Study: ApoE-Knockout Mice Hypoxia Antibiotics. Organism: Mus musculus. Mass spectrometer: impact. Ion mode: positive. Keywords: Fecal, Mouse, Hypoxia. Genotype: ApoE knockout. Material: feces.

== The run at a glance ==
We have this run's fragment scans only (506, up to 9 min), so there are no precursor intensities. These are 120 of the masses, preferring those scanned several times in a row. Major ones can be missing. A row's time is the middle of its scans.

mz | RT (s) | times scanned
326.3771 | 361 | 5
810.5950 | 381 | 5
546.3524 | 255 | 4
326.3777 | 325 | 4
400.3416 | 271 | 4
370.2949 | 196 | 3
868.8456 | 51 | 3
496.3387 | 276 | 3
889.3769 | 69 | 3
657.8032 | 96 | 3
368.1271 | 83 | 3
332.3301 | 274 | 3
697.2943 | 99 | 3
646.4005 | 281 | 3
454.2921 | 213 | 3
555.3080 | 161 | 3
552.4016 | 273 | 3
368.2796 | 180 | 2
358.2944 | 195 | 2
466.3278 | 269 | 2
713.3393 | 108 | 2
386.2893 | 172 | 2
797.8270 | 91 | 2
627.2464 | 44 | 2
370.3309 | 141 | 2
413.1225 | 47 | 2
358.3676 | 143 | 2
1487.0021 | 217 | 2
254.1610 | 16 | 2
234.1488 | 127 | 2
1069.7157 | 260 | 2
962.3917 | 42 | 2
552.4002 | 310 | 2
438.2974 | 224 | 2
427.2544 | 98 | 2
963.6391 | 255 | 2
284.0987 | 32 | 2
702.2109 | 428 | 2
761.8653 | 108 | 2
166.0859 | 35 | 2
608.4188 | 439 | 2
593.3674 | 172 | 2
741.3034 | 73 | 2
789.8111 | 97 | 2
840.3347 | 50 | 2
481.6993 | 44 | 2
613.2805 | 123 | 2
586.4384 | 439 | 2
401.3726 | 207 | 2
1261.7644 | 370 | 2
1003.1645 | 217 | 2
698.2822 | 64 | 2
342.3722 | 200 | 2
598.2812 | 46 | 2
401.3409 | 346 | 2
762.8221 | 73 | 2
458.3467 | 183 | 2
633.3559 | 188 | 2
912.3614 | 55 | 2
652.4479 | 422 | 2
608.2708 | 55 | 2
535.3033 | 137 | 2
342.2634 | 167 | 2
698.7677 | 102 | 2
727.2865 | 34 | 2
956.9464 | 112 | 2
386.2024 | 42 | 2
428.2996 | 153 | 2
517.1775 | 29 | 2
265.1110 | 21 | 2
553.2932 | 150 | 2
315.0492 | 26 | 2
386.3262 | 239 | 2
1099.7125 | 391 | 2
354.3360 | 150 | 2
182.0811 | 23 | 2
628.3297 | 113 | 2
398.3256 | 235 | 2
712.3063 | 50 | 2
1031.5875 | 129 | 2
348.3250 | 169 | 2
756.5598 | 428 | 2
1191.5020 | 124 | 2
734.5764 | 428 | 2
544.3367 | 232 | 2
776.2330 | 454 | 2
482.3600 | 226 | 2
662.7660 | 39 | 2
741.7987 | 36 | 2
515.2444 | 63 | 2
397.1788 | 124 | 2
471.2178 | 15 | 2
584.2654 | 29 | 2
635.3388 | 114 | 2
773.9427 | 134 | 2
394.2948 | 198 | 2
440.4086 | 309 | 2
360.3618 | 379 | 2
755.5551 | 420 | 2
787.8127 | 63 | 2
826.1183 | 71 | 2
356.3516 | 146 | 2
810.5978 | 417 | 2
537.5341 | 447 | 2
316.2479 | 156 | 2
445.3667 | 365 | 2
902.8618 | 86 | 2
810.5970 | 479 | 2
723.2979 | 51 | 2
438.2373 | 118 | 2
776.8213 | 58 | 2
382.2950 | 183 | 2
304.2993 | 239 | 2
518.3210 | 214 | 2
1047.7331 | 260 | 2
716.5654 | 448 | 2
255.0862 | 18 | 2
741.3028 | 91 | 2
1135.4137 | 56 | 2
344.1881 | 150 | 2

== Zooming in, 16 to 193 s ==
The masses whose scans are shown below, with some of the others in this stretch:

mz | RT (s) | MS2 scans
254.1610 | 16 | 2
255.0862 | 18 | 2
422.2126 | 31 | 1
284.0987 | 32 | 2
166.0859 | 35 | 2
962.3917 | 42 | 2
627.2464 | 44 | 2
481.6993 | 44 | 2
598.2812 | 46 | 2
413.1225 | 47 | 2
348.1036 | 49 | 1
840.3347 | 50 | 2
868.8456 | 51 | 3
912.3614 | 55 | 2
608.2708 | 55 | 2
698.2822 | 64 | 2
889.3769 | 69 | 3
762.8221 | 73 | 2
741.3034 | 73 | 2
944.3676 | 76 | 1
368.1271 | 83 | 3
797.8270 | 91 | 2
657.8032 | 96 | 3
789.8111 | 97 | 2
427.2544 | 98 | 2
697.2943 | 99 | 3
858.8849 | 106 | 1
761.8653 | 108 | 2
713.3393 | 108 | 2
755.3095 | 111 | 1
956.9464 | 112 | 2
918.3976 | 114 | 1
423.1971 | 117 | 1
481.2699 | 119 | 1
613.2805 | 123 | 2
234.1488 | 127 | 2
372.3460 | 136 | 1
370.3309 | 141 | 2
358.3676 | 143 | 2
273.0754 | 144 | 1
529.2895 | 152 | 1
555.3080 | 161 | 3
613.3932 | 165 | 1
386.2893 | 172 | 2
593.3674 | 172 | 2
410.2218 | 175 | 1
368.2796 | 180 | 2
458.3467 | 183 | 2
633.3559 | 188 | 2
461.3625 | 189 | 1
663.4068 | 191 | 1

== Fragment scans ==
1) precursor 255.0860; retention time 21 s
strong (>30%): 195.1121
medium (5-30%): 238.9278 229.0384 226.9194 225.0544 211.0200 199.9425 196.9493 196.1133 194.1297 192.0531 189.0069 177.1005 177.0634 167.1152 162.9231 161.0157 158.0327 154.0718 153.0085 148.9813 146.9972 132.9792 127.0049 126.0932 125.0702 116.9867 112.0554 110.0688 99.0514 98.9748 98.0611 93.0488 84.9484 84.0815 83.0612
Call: By mass alone: 84.0815 C5H10N+, 83.0612 C4H7N2+.

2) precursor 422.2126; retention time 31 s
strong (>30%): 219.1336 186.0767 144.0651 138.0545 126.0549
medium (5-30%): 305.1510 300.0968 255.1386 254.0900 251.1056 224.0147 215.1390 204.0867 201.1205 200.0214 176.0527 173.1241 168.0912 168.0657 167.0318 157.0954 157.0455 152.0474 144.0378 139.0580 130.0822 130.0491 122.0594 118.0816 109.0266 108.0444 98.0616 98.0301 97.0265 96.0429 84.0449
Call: Ion formula probably C17H32N3O9+.
Peaks:
- m/z 84.0449 C4H6NO+
- m/z 108.0444 C6H6NO+
- m/z 122.0594 C7H8NO+
- m/z 126.0549 C6H8NO2+
- m/z 130.0491 C5H8NO3+
- m/z 138.0545 C7H8NO2+
- m/z 144.0651 C6H10NO3+
- m/z 157.0455 C2H9N2O6+
- m/z 168.0657 C8H10NO3+
- m/z 186.0767 C8H12NO4+
- m/z 204.0867 C8H14NO5+
- m/z 215.1390 C10H19N2O3+
- m/z 219.1336 C9H19N2O4+
- m/z 224.0147 C4H6N3O8+
- m/z 305.1510 C16H21N2O4+

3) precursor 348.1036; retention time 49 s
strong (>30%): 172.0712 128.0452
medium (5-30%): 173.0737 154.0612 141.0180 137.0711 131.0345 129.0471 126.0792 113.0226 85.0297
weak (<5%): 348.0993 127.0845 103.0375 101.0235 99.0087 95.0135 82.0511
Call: [M+H]+ of C12H17N3O9; probably Cc1ncc([N+](=O)[O-])n1CCOC1OC(C(=O)O)C(O)C(O)C1O or a near isomer.
Peaks:
- m/z 95.0135 C5H3O2+
- m/z 101.0235 C4H5O3+
- m/z 113.0226 C5H5O3+
- m/z 128.0452 C4H6N3O2+
- m/z 131.0345 C5H7O4+
- m/z 137.0711 C7H9N2O+
- m/z 141.0180 C6H5O4+
- m/z 154.0612 C6H8N3O2+
- m/z 172.0712 C6H10N3O3+
- m/z 348.0993 C12H18N3O9+ (precursor)

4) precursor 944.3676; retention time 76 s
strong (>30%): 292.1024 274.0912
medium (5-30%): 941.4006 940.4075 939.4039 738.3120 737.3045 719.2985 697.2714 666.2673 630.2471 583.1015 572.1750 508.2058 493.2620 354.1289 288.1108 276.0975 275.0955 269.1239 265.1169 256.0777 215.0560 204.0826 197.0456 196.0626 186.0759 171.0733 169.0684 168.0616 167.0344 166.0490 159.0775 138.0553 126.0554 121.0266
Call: By mass alone: 138.0553 C7H8NO2+, 126.0554 C6H8NO2+.

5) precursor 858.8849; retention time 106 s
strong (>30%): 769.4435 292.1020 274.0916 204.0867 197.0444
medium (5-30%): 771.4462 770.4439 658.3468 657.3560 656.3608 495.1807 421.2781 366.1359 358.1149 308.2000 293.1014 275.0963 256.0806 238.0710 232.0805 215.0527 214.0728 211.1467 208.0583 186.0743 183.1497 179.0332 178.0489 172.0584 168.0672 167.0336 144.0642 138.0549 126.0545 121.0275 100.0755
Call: By mass alone: 138.0549 C7H8NO2+.

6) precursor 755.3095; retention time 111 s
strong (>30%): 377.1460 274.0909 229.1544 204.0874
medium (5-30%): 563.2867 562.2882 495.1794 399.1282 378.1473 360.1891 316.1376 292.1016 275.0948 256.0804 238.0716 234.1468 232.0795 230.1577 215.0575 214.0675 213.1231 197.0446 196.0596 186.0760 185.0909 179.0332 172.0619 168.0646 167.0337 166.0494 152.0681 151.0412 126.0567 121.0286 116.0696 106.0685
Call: By mass alone: 116.0696 C5H10NO2+.

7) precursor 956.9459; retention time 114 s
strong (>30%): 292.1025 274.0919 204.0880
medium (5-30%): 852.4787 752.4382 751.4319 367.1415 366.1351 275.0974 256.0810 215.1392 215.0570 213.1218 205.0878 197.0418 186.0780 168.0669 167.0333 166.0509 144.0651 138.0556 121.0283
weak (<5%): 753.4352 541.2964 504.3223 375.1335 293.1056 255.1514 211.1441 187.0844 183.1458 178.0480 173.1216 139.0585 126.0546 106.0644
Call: By mass alone: 144.0651 C6H10NO3+, 138.0556 C7H8NO2+.

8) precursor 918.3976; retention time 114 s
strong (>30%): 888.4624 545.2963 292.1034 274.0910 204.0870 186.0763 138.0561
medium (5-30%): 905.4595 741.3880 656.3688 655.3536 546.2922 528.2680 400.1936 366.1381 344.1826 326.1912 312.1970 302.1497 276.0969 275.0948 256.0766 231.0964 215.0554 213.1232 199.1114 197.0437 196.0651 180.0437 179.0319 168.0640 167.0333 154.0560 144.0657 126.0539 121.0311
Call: By mass alone: 144.0657 C6H10NO3+.

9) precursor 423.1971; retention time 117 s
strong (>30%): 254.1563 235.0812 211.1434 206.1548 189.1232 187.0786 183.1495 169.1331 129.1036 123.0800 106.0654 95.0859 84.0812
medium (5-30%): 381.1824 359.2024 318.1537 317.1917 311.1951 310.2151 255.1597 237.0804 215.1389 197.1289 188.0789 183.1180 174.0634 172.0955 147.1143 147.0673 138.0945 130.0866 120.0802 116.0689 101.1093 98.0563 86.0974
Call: By mass alone: 130.0866 C6H12NO2+, 120.0802 C8H10N+, 106.0654 C7H8N+, 95.0859 C7H11+, 84.0812 C5H10N+.

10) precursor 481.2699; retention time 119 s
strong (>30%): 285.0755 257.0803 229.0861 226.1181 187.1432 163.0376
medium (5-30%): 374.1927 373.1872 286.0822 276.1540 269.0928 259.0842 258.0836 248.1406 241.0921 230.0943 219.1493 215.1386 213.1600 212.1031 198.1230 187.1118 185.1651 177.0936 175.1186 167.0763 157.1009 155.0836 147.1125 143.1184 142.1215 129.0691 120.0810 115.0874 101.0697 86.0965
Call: By mass alone: 157.1009 C12H13+, 147.1125 C6H15N2O2+, 143.1184 C7H15N2O+, 129.0691 C10H9+, 120.0810 C8H10N+, 115.0874 C5H11N2O+, 86.0965 C5H12N+.

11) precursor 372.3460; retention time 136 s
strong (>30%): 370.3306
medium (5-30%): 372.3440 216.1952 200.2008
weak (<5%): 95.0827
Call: C22H46NO3+; most likely C22H46NO3 as [M]+. No structure assigned.

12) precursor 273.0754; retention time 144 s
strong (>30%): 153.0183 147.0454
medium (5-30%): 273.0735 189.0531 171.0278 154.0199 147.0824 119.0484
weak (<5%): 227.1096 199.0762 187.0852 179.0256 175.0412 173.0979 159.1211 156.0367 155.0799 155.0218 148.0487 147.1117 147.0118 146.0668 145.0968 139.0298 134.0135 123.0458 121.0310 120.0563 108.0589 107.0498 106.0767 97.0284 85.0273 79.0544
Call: Tentatively naringenin, O=C1CC(c2ccc(O)cc2)Oc2cc(O)cc(O)c21 or a related isomer (C15H12O5, [M+H]+).
Peaks:
- m/z 97.0284 C5H5O2+
- m/z 119.0484 C8H7O+
- m/z 153.0183 C7H5O4+
- m/z 171.0278 C7H7O5+
- m/z 199.0762 C13H11O2+ (C2H2O3 lost)
- m/z 273.0735 C15H13O5+ (precursor)
Structure candidates for C15H12O5 [M+H]+, most likely first:
- naringenin, O=C1CC(c2ccc(O)cc2)Oc2cc(O)cc(O)c21, p=11%
- 5,7,3'-Trihydroxyflavanone, O=C1CC(c2cccc(O)c2)Oc2cc(O)cc(O)c21, p=8%
- Naringenin chalcone, O=C(C=Cc1ccc(O)cc1)c1c(O)cc(O)cc1O, p=5%
- something else, p=76%

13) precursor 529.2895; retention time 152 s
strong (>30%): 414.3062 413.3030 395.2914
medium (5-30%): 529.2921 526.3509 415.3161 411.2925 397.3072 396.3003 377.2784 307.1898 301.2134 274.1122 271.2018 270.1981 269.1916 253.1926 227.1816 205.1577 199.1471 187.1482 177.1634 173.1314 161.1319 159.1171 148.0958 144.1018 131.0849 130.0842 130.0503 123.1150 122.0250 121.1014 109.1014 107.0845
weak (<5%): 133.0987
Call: By mass alone: 161.1319 C12H17+, 159.1171 C12H15+, 148.0958 C6H14NO3+, 131.0849 C10H11+, 130.0503 C5H8NO3+, 121.1014 C9H13+, 109.1014 C8H13+.

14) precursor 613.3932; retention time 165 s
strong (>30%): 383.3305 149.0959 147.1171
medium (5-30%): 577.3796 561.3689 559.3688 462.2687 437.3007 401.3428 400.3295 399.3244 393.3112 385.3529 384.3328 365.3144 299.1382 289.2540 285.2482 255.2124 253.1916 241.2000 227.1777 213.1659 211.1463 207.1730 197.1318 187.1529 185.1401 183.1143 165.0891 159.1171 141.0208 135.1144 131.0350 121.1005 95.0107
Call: Ion formula probably C33H57O10+. A better scan would help confirm this.

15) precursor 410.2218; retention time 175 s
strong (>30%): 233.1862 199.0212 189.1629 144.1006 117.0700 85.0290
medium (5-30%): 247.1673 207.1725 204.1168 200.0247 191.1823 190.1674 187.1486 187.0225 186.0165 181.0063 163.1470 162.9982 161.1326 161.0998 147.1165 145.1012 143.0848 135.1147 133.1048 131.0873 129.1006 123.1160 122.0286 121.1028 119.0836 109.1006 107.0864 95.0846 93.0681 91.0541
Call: By mass alone: 161.1326 C12H17+, 147.1165 C11H15+, 143.0848 C11H11+, 123.1160 C9H15+, 117.0700 C9H9+, 109.1006 C8H13+, 95.0846 C7H11+, 91.0541 C7H7+, 85.0290 C4H5O2+.

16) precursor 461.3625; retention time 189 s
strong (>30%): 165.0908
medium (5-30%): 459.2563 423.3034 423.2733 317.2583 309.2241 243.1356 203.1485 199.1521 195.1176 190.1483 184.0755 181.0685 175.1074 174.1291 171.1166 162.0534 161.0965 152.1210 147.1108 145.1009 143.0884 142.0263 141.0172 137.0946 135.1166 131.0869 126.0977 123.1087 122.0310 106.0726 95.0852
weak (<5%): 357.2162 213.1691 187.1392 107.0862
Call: Tentatively 13'-carboxy-alpha-tocopherol, Cc1c(C)c2c(c(C)c1O)CCC(C)(CCCC(C)CCCC(C)CCCC(C)C(=O)O)O2 or a related isomer (C29H48O4, [M+H]+).
Peaks:
- m/z 95.0852 C7H11+
- m/z 107.0862 C8H11+
- m/z 135.1166 C10H15+
- m/z 141.0172 C6H5O4+
- m/z 145.1009 C11H13+
- m/z 161.0965 C11H13O+
- m/z 165.0908 C10H13O2+
- m/z 171.1166 C13H15+
- m/z 195.1176 C15H15+

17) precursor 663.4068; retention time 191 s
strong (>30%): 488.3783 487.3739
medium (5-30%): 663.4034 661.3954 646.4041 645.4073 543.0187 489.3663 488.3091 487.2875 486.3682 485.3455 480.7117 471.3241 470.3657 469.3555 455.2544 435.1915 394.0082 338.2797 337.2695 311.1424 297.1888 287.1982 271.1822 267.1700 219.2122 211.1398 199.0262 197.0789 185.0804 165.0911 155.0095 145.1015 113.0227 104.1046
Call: Ion formula probably C35H60NaO10+.
Peaks:
- m/z 113.0227 C5H5O3+
- m/z 145.1015 C11H13+
- m/z 165.0911 C10H13O2+
- m/z 185.0804 C9H13O4+
- m/z 197.0789 C8H14NaO4+
- m/z 287.1982 C17H28NaO2+
- m/z 297.1888 C13H29O7+
- m/z 311.1424 C23H19O+
- m/z 337.2695 C19H38NaO3+
- m/z 487.3739 C29H52NaO4+
- m/z 663.4034 C35H60NaO10+ (precursor)

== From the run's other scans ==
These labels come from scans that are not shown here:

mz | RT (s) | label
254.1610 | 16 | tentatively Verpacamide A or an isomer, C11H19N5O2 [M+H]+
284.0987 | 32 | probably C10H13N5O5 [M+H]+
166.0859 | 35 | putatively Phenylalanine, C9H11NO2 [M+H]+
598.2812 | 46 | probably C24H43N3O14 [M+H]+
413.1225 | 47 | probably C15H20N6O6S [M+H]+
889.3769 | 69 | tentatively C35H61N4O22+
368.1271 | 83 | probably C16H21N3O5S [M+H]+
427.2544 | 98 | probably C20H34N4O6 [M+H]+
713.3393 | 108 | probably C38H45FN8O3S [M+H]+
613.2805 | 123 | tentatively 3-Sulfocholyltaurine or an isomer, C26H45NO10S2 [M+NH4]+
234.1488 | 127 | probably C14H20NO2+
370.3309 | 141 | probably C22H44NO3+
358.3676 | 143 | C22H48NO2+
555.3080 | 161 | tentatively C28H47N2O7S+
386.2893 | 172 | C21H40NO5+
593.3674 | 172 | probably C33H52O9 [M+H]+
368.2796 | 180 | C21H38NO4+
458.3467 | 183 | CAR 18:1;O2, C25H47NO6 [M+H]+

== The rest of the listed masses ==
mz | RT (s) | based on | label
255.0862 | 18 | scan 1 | unknown
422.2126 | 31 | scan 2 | tentatively C17H32N3O9+
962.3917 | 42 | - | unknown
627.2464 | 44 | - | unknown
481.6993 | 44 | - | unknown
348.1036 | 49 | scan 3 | likely Cc1ncc([N+](=O)[O-])n1CCOC1OC(C(=O)O)C(O)C(O)C1O or an isomer, C12H17N3O9 [M+H]+
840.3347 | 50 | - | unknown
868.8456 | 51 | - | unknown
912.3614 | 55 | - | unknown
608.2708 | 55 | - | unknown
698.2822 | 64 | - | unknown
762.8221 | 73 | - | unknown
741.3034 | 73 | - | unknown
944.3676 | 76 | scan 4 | unknown
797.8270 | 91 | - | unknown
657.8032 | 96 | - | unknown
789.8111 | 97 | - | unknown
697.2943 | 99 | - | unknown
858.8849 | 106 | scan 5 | unknown
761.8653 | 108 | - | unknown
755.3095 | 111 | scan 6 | unknown
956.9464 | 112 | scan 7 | unknown
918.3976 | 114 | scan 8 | unknown
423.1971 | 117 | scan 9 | unknown
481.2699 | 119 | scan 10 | unknown
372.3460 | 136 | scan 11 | probably C22H46NO3 [M]+
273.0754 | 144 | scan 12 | tentatively naringenin or an isomer, C15H12O5 [M+H]+
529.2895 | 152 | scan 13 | unknown
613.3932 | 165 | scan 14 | tentatively C33H57O10+
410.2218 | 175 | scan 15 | unknown
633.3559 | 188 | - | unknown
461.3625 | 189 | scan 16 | tentatively 13'-carboxy-alpha-tocopherol or an isomer, C29H48O4 [M+H]+
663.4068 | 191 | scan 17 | tentatively C35H60NaO10+